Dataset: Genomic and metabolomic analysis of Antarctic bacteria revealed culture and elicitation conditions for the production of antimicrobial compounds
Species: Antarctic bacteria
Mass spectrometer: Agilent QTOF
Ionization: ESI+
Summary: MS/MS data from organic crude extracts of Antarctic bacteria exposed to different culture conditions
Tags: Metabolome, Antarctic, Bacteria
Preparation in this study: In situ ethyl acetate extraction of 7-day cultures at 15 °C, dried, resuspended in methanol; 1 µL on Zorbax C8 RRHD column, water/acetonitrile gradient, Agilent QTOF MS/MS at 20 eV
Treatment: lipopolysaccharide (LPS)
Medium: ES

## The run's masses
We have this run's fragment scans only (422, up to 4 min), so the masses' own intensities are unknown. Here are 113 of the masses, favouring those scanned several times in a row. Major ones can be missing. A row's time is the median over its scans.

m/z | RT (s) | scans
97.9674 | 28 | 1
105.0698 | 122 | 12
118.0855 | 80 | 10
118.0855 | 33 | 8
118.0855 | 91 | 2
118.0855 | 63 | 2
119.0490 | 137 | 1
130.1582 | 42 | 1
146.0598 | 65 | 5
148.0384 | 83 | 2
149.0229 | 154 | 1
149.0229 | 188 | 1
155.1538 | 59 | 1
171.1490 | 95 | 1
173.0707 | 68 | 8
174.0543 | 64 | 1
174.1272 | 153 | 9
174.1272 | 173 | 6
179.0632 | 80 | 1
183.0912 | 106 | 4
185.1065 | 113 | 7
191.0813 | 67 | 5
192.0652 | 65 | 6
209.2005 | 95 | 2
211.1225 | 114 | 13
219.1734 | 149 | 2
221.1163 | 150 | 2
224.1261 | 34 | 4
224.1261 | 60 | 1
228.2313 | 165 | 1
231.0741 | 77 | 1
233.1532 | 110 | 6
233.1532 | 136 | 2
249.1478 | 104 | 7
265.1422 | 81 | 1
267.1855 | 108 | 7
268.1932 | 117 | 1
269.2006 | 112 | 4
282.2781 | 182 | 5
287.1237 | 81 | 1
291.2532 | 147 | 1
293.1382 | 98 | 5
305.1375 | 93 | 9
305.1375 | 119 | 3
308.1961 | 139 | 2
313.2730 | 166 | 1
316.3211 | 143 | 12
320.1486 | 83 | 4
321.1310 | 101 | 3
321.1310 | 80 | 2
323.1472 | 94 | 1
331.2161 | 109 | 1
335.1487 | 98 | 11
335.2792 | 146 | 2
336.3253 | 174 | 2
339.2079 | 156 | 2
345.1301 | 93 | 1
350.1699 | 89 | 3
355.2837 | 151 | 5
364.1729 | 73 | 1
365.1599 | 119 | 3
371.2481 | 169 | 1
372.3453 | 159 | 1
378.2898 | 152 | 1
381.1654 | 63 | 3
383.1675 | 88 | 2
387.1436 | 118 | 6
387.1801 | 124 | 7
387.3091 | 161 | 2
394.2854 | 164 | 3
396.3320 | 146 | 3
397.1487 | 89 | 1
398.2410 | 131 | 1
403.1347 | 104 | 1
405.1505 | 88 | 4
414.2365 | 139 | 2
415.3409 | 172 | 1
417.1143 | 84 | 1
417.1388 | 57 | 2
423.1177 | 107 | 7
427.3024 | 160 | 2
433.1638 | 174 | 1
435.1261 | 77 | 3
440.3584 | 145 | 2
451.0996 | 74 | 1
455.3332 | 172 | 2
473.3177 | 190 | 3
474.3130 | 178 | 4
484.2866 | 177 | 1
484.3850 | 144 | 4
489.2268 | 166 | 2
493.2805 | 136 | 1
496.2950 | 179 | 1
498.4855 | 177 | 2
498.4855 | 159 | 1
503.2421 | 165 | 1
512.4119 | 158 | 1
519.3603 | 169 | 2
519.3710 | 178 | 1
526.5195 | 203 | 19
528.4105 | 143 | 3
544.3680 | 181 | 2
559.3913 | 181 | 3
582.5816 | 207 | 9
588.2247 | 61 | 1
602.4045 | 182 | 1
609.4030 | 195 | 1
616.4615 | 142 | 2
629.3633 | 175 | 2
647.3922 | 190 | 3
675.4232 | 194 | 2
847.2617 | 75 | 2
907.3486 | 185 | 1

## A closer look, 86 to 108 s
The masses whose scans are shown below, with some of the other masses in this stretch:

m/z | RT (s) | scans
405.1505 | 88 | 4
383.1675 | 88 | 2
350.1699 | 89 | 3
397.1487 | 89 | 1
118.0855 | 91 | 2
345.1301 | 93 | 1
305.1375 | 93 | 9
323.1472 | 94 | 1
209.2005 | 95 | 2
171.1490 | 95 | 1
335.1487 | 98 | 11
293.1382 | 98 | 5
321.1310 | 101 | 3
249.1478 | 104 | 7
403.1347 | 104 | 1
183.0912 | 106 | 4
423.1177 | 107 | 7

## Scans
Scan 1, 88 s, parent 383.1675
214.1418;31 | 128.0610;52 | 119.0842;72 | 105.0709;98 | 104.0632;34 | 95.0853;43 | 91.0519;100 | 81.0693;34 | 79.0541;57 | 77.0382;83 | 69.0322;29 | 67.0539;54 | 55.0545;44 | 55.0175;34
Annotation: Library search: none. Formula: undetermined. By mass alone: 95.0853 C7H11+, 79.0541 C6H7+, 55.0545 C4H7+, 55.0175 C3H3O+.

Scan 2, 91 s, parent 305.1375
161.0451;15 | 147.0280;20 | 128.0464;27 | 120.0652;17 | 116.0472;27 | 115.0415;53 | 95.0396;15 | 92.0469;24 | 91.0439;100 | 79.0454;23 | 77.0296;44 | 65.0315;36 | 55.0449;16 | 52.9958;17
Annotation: Tentative composition C17H21O5+. This scan alone may not settle the call. Some main peaks are unassigned, so the spectrum may be mixed.

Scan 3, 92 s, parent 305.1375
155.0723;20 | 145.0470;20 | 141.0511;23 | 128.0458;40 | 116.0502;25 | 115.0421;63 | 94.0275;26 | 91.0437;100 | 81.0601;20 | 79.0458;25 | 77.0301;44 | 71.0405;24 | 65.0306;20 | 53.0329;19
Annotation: Tentative composition C17H21O5+. This scan alone may not settle the call. Some main peaks are unassigned, so the spectrum may be mixed.

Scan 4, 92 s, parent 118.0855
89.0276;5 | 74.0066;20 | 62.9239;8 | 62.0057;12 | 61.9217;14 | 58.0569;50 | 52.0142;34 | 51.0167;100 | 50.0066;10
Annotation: Tentative composition C5H12NO2+. Some main peaks are unassigned, so the spectrum may be mixed.

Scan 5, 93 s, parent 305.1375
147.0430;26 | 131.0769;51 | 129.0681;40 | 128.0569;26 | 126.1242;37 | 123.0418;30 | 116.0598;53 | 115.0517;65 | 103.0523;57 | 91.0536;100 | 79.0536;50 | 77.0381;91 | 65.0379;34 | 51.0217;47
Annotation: Tentative composition C17H21O5+.
Fragment ions:
- 147.0430 = C9H7O2+
- 129.0681 = C10H9+
- 103.0523 = C8H7+
- 91.0536 = C7H7+
- 79.0536 = C6H7+
- 77.0381 = C6H5+
- 65.0379 = C5H5+
- 51.0217 = C4H3+

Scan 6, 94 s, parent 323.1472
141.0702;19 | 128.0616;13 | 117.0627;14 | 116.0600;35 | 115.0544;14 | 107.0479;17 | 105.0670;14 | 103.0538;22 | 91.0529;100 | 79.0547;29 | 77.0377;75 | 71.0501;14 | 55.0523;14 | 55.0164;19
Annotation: Ion C17H23O6+, likely [M+H]+ of C17H22O6; structure open.
Fragment ions:
- 141.0702 = C11H9+
- 115.0544 = C9H7+
- 107.0479 = C7H7O+
- 103.0538 = C8H7+
- 91.0529 = C7H7+
- 79.0547 = C6H7+
- 77.0377 = C6H5+
- 71.0501 = C4H7O+
- 55.0164 = C3H3O+

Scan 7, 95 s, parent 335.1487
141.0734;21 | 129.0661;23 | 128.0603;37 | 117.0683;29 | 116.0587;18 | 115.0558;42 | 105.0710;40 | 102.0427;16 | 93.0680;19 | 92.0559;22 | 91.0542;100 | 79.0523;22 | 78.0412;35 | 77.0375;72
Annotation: Tentative composition C18H23O6+.
Fragment ions:
- 117.0683 = C9H9+
- 105.0710 = C8H9+
- 93.0680 = C7H9+
- 91.0542 = C7H7+
- 77.0375 = C6H5+

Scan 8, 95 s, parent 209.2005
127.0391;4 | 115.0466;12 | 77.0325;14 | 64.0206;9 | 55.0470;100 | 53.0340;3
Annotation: Tentative composition C13H25N2+. This scan alone may not settle the call. Some main peaks are unassigned, so the spectrum may be mixed.

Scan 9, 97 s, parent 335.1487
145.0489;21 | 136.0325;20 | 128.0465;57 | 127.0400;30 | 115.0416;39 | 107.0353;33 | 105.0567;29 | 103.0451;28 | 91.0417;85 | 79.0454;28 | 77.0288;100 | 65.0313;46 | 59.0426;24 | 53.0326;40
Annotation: Tentative composition C18H23O6+. This scan alone may not settle the call. Some main peaks are unassigned, so the spectrum may be mixed.

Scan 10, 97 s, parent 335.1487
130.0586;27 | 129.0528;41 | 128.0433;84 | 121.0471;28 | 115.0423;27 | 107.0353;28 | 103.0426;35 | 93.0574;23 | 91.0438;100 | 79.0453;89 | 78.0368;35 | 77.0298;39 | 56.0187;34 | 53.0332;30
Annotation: Tentative composition C18H23O6+. This scan alone may not settle the call. Some main peaks are unassigned, so the spectrum may be mixed.

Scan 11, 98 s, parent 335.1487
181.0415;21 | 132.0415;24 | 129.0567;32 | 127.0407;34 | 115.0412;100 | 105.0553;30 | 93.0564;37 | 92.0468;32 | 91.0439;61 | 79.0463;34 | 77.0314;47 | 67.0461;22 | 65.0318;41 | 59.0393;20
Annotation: Tentative composition C18H23O6+. This scan alone may not settle the call. Some main peaks are unassigned, so the spectrum may be mixed.

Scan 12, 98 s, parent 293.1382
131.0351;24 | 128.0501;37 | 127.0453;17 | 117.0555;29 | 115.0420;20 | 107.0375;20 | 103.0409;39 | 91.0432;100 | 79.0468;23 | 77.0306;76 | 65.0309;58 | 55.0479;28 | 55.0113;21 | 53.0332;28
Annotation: Tentative composition C16H21O5+. This scan alone may not settle the call. Some main peaks are unassigned, so the spectrum may be mixed.

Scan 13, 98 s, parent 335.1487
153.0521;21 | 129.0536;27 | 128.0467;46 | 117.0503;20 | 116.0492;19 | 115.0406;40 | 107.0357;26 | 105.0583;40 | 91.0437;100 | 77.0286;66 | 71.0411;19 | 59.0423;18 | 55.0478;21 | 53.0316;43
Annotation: Tentative composition C18H23O6+. This scan alone may not settle the call. Some main peaks are unassigned, so the spectrum may be mixed.

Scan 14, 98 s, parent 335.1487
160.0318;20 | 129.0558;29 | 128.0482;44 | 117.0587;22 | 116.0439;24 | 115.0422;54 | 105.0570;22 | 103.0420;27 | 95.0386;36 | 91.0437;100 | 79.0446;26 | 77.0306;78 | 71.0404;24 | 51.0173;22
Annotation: Tentative composition C18H23O6+. This scan alone may not settle the call. Some main peaks are unassigned, so the spectrum may be mixed.

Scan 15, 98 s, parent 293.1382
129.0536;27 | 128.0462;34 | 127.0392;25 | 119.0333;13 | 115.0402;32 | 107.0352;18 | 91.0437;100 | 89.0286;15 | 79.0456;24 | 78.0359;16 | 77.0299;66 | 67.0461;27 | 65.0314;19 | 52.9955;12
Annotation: Tentative composition C16H21O5+. This scan alone may not settle the call. Some main peaks are unassigned, so the spectrum may be mixed.

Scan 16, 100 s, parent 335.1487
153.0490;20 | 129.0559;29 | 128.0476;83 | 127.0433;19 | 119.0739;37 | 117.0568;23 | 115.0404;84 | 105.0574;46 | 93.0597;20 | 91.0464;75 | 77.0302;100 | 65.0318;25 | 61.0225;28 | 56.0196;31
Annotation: Tentative composition C18H23O6+. This scan alone may not settle the call. Some main peaks are unassigned, so the spectrum may be mixed.

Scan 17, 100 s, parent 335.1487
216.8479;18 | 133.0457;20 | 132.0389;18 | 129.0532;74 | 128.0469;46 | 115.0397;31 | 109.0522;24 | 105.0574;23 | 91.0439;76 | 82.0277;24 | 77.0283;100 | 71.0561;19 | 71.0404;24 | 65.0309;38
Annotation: Tentative composition C18H23O6+. This scan alone may not settle the call. Some main peaks are unassigned, so the spectrum may be mixed.

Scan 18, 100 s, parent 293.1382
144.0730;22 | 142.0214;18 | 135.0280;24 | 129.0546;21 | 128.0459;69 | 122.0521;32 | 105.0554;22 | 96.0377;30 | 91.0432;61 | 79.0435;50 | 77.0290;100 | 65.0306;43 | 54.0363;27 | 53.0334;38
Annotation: Tentative composition C16H21O5+. This scan alone may not settle the call. Some main peaks are unassigned, so the spectrum may be mixed.

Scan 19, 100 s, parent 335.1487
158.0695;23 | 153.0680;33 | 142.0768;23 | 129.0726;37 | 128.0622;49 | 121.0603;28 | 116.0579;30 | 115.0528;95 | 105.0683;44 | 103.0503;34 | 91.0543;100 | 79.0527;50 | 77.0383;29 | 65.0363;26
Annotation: Ion C18H23O6+, likely [M+H]+ of C18H22O6; structure open.
Fragment ions:
- 153.0680 = C12H9+
- 115.0528 = C9H7+
- 105.0683 = C8H9+
- 91.0543 = C7H7+
- 79.0527 = C6H7+
- 77.0383 = C6H5+

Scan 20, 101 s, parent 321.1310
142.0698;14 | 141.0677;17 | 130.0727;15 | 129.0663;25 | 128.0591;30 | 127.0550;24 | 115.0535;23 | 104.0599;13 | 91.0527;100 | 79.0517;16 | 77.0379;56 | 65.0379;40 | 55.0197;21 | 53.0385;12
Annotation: Ion C17H21O6+, likely [M+H]+ of C17H20O6; structure open.
Fragment ions:
- 127.0550 = C10H7+
- 115.0535 = C9H7+
- 91.0527 = C7H7+
- 77.0379 = C6H5+
- 65.0379 = C5H5+
- 53.0385 = C4H5+

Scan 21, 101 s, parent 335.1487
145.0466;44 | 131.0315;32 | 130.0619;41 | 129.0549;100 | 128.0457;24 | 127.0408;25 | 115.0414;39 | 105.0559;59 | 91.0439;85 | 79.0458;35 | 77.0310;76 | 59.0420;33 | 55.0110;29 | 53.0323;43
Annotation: Tentative composition C18H23O6+. This scan alone may not settle the call. Some main peaks are unassigned, so the spectrum may be mixed.

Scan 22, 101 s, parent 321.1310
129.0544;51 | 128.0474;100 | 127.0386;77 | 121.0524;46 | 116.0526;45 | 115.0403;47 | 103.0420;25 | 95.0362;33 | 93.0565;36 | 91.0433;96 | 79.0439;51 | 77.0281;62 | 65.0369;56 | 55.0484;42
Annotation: Ion formula C17H21O6+; adduct and structure open. This scan alone may not settle the call. Some main peaks are unassigned, so the spectrum may be mixed.

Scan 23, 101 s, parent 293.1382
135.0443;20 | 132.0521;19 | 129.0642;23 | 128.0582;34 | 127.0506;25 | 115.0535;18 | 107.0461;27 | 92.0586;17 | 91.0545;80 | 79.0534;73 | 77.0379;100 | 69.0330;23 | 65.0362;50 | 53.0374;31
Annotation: Tentative composition C16H21O5+.
Fragment ions:
- 135.0443 = C8H7O2+
- 115.0535 = C9H7+
- 91.0545 = C7H7+
- 79.0534 = C6H7+
- 77.0379 = C6H5+
- 69.0330 = C4H5O+
- 53.0374 = C4H5+

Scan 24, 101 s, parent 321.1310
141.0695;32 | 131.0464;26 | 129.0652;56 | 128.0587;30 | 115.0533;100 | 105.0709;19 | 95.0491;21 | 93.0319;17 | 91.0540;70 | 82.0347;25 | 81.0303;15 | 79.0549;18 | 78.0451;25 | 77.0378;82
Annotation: Tentative composition C17H21O6+.
Fragment ions:
- 141.0695 = C11H9+
- 115.0533 = C9H7+
- 105.0709 = C8H9+
- 95.0491 = C6H7O+
- 93.0319 = C6H5O+
- 91.0540 = C7H7+
- 79.0549 = C6H7+
- 77.0378 = C6H5+

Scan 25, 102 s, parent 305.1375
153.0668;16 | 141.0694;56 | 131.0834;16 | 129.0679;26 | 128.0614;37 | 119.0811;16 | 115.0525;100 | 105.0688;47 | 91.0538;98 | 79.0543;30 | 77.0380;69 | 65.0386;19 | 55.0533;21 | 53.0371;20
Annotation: Appears at about the same time as scan 6, and together they fit one molecule, C17H22O6, as [M+H]+ there and [M+H-H2O]+ here. That would make the ion C17H21O5+.
Fragment ions:
- 141.0694 = C11H9+
- 129.0679 = C10H9+
- 115.0525 = C9H7+
- 105.0688 = C8H9+
- 91.0538 = C7H7+
- 79.0543 = C6H7+
- 77.0380 = C6H5+
- 65.0386 = C5H5+
- 55.0533 = C4H7+
- 53.0371 = C4H5+

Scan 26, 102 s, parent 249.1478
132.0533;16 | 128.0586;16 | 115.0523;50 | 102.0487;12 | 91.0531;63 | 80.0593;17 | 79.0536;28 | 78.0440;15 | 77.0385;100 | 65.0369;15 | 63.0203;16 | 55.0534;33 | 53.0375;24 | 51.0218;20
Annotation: Ion C15H21O3+, likely [M+H]+ of C15H20O3; structure open.
Fragment ions:
- 115.0523 = C9H7+
- 91.0531 = C7H7+
- 79.0536 = C6H7+
- 77.0385 = C6H5+
- 65.0369 = C5H5+
- 55.0534 = C4H7+
- 53.0375 = C4H5+
- 51.0218 = C4H3+

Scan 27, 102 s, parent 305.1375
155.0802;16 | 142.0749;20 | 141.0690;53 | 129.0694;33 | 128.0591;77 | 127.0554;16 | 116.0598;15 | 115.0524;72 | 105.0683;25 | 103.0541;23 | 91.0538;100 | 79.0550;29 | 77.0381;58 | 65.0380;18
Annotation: Comes out with scan 6, and together they fit one molecule, C17H22O6, as [M+H]+ there and [M+H-H2O]+ here. The ion is then C17H21O5+.
Fragment ions:
- 141.0690 = C11H9+
- 129.0694 = C10H9+
- 127.0554 = C10H7+
- 115.0524 = C9H7+
- 105.0683 = C8H9+
- 103.0541 = C8H7+
- 91.0538 = C7H7+
- 79.0550 = C6H7+
- 77.0381 = C6H5+
- 65.0380 = C5H5+

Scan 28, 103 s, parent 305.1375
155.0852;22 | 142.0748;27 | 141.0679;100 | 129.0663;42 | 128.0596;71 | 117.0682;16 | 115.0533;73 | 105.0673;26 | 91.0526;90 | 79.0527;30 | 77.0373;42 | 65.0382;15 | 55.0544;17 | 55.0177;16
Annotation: Appears at about the same time as scan 6, and together they fit one molecule, C17H22O6, as [M+H]+ there and [M+H-H2O]+ here. So this ion is probably C17H21O5+.
Fragment ions:
- 155.0852 = C12H11+
- 141.0679 = C11H9+
- 117.0682 = C9H9+
- 115.0533 = C9H7+
- 91.0526 = C7H7+
- 79.0527 = C6H7+
- 77.0373 = C6H5+
- 65.0382 = C5H5+
- 55.0544 = C4H7+
- 55.0177 = C3H3O+

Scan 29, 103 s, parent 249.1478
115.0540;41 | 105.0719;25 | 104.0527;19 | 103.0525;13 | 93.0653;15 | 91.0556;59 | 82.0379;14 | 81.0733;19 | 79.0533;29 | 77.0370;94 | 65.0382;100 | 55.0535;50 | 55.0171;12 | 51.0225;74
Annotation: Ion C15H21O3+, likely [M+H]+ of C15H20O3; structure open.
Fragment ions:
- 115.0540 = C9H7+
- 103.0525 = C8H7+
- 79.0533 = C6H7+
- 77.0370 = C6H5+
- 65.0382 = C5H5+
- 55.0535 = C4H7+
- 55.0171 = C3H3O+
- 51.0225 = C4H3+

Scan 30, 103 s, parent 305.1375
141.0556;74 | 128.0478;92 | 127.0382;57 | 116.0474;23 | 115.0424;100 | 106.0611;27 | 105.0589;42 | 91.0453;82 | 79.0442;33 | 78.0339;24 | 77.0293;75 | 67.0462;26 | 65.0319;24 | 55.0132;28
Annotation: Appears at about the same time as scan 6, and the two masses fit one molecule, C17H22O6, as [M+H]+ there and [M+H-H2O]+ here. That would make the ion C17H21O5+.

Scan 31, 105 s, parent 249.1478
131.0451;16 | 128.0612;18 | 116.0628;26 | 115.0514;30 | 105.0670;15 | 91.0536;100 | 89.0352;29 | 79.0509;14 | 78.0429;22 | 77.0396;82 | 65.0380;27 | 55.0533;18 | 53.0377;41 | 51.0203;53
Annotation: Ion C15H21O3+, likely [M+H]+ of C15H20O3; structure open.
Fragment ions:
- 91.0536 = C7H7+
- 77.0396 = C6H5+
- 65.0380 = C5H5+
- 55.0533 = C4H7+
- 53.0377 = C4H5+

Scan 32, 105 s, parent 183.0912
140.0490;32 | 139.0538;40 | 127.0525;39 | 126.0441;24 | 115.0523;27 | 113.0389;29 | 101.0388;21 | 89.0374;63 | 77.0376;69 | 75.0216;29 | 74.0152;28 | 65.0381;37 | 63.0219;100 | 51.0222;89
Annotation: Ion C12H11N2+, likely [M+H]+ of C12H10N2; structure open.
Fragment ions:
- 140.0490 = C10H6N+ loss of C2H5N
- 139.0538 = C11H7+ loss of CH4N2
- 127.0525 = C10H7+ loss of C2H4N2
- 115.0523 = C9H7+ loss of C3H4N2
- 113.0389 = C9H5+ loss of C3H6N2
- 101.0388 = C8H5+ loss of C4H6N2
- 89.0374 = C7H5+ loss of C5H6N2
- 77.0376 = C6H5+
- 65.0381 = C5H5+
- 63.0219 = C5H3+
- 51.0222 = C4H3+
Chance of each structure for C12H10N2 [M+H]+:
- 5,10-dihydrophenazine, c1ccc2c(c1)Nc1ccccc1N2 (0.07)
- 9H-carbazol-3-amine, Nc1ccc2[nH]c3ccccc3c2c1 (0.05)
- something else (0.88)

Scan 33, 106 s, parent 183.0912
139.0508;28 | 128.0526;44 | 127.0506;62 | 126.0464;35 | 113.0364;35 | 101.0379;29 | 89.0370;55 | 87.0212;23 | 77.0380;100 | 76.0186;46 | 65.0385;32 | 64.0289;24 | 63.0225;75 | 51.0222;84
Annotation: Ion C12H11N2+, likely [M+H]+ of C12H10N2; structure open.
Fragment ions:
- 101.0379 = C8H5+ loss of C4H6N2
- 89.0370 = C7H5+ loss of C5H6N2
- 77.0380 = C6H5+
- 65.0385 = C5H5+
- 63.0225 = C5H3+
- 51.0222 = C4H3+
Chance of each structure for C12H10N2 [M+H]+:
- 5,10-dihydrophenazine, c1ccc2c(c1)Nc1ccccc1N2 (0.07)
- 9H-carbazol-3-amine, Nc1ccc2[nH]c3ccccc3c2c1 (0.05)
- something else (0.88)

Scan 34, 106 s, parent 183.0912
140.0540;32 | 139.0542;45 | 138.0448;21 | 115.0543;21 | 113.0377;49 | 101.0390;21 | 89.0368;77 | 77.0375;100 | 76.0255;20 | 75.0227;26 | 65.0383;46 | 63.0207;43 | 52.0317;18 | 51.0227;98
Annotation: Ion C12H11N2+, likely [M+H]+ of C12H10N2; structure open.
Fragment ions:
- 139.0542 = C11H7+ loss of CH4N2
- 115.0543 = C9H7+ loss of C3H4N2
- 113.0377 = C9H5+ loss of C3H6N2
- 101.0390 = C8H5+ loss of C4H6N2
- 89.0368 = C7H5+ loss of C5H6N2
- 77.0375 = C6H5+
- 65.0383 = C5H5+
- 51.0227 = C4H3+
Chance of each structure for C12H10N2 [M+H]+:
- 5,10-dihydrophenazine, c1ccc2c(c1)Nc1ccccc1N2 (0.07)
- 9H-carbazol-3-amine, Nc1ccc2[nH]c3ccccc3c2c1 (0.05)
- something else (0.88)

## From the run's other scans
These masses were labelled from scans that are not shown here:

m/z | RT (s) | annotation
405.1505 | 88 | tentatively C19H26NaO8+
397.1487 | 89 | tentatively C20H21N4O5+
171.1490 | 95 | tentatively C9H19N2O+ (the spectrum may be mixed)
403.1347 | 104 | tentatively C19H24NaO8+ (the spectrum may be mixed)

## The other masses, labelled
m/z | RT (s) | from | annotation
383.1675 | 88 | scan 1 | unknown
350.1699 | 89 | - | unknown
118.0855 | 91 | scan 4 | tentatively C5H12NO2+ (the spectrum may be mixed)
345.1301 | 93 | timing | probably [M+Na]+ of the molecule that gives 323.1472 (C17H22O6)
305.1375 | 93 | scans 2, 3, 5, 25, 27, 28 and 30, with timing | probably [M+H-H2O]+ of the molecule that gives 323.1472 (C17H22O6)
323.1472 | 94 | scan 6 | probably C17H22O6 [M+H]+
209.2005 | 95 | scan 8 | tentatively C13H25N2+ (the spectrum may be mixed)
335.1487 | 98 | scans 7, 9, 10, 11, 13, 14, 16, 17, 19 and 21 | probably C18H22O6 [M+H]+
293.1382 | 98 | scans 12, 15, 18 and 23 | tentatively C16H21O5+ (the spectrum may be mixed)
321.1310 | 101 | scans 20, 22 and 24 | probably C17H20O6 [M+H]+
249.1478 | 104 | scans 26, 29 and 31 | probably C15H20O3 [M+H]+
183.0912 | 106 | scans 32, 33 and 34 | probably C12H10N2 [M+H]+
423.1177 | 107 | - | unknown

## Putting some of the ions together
- At 94 s, 3 masses probably come from one molecule, C17H22O6: 323.1472 [M+H]+, 345.1301 [M+Na]+ and 305.1375 [M+H-H2O]+.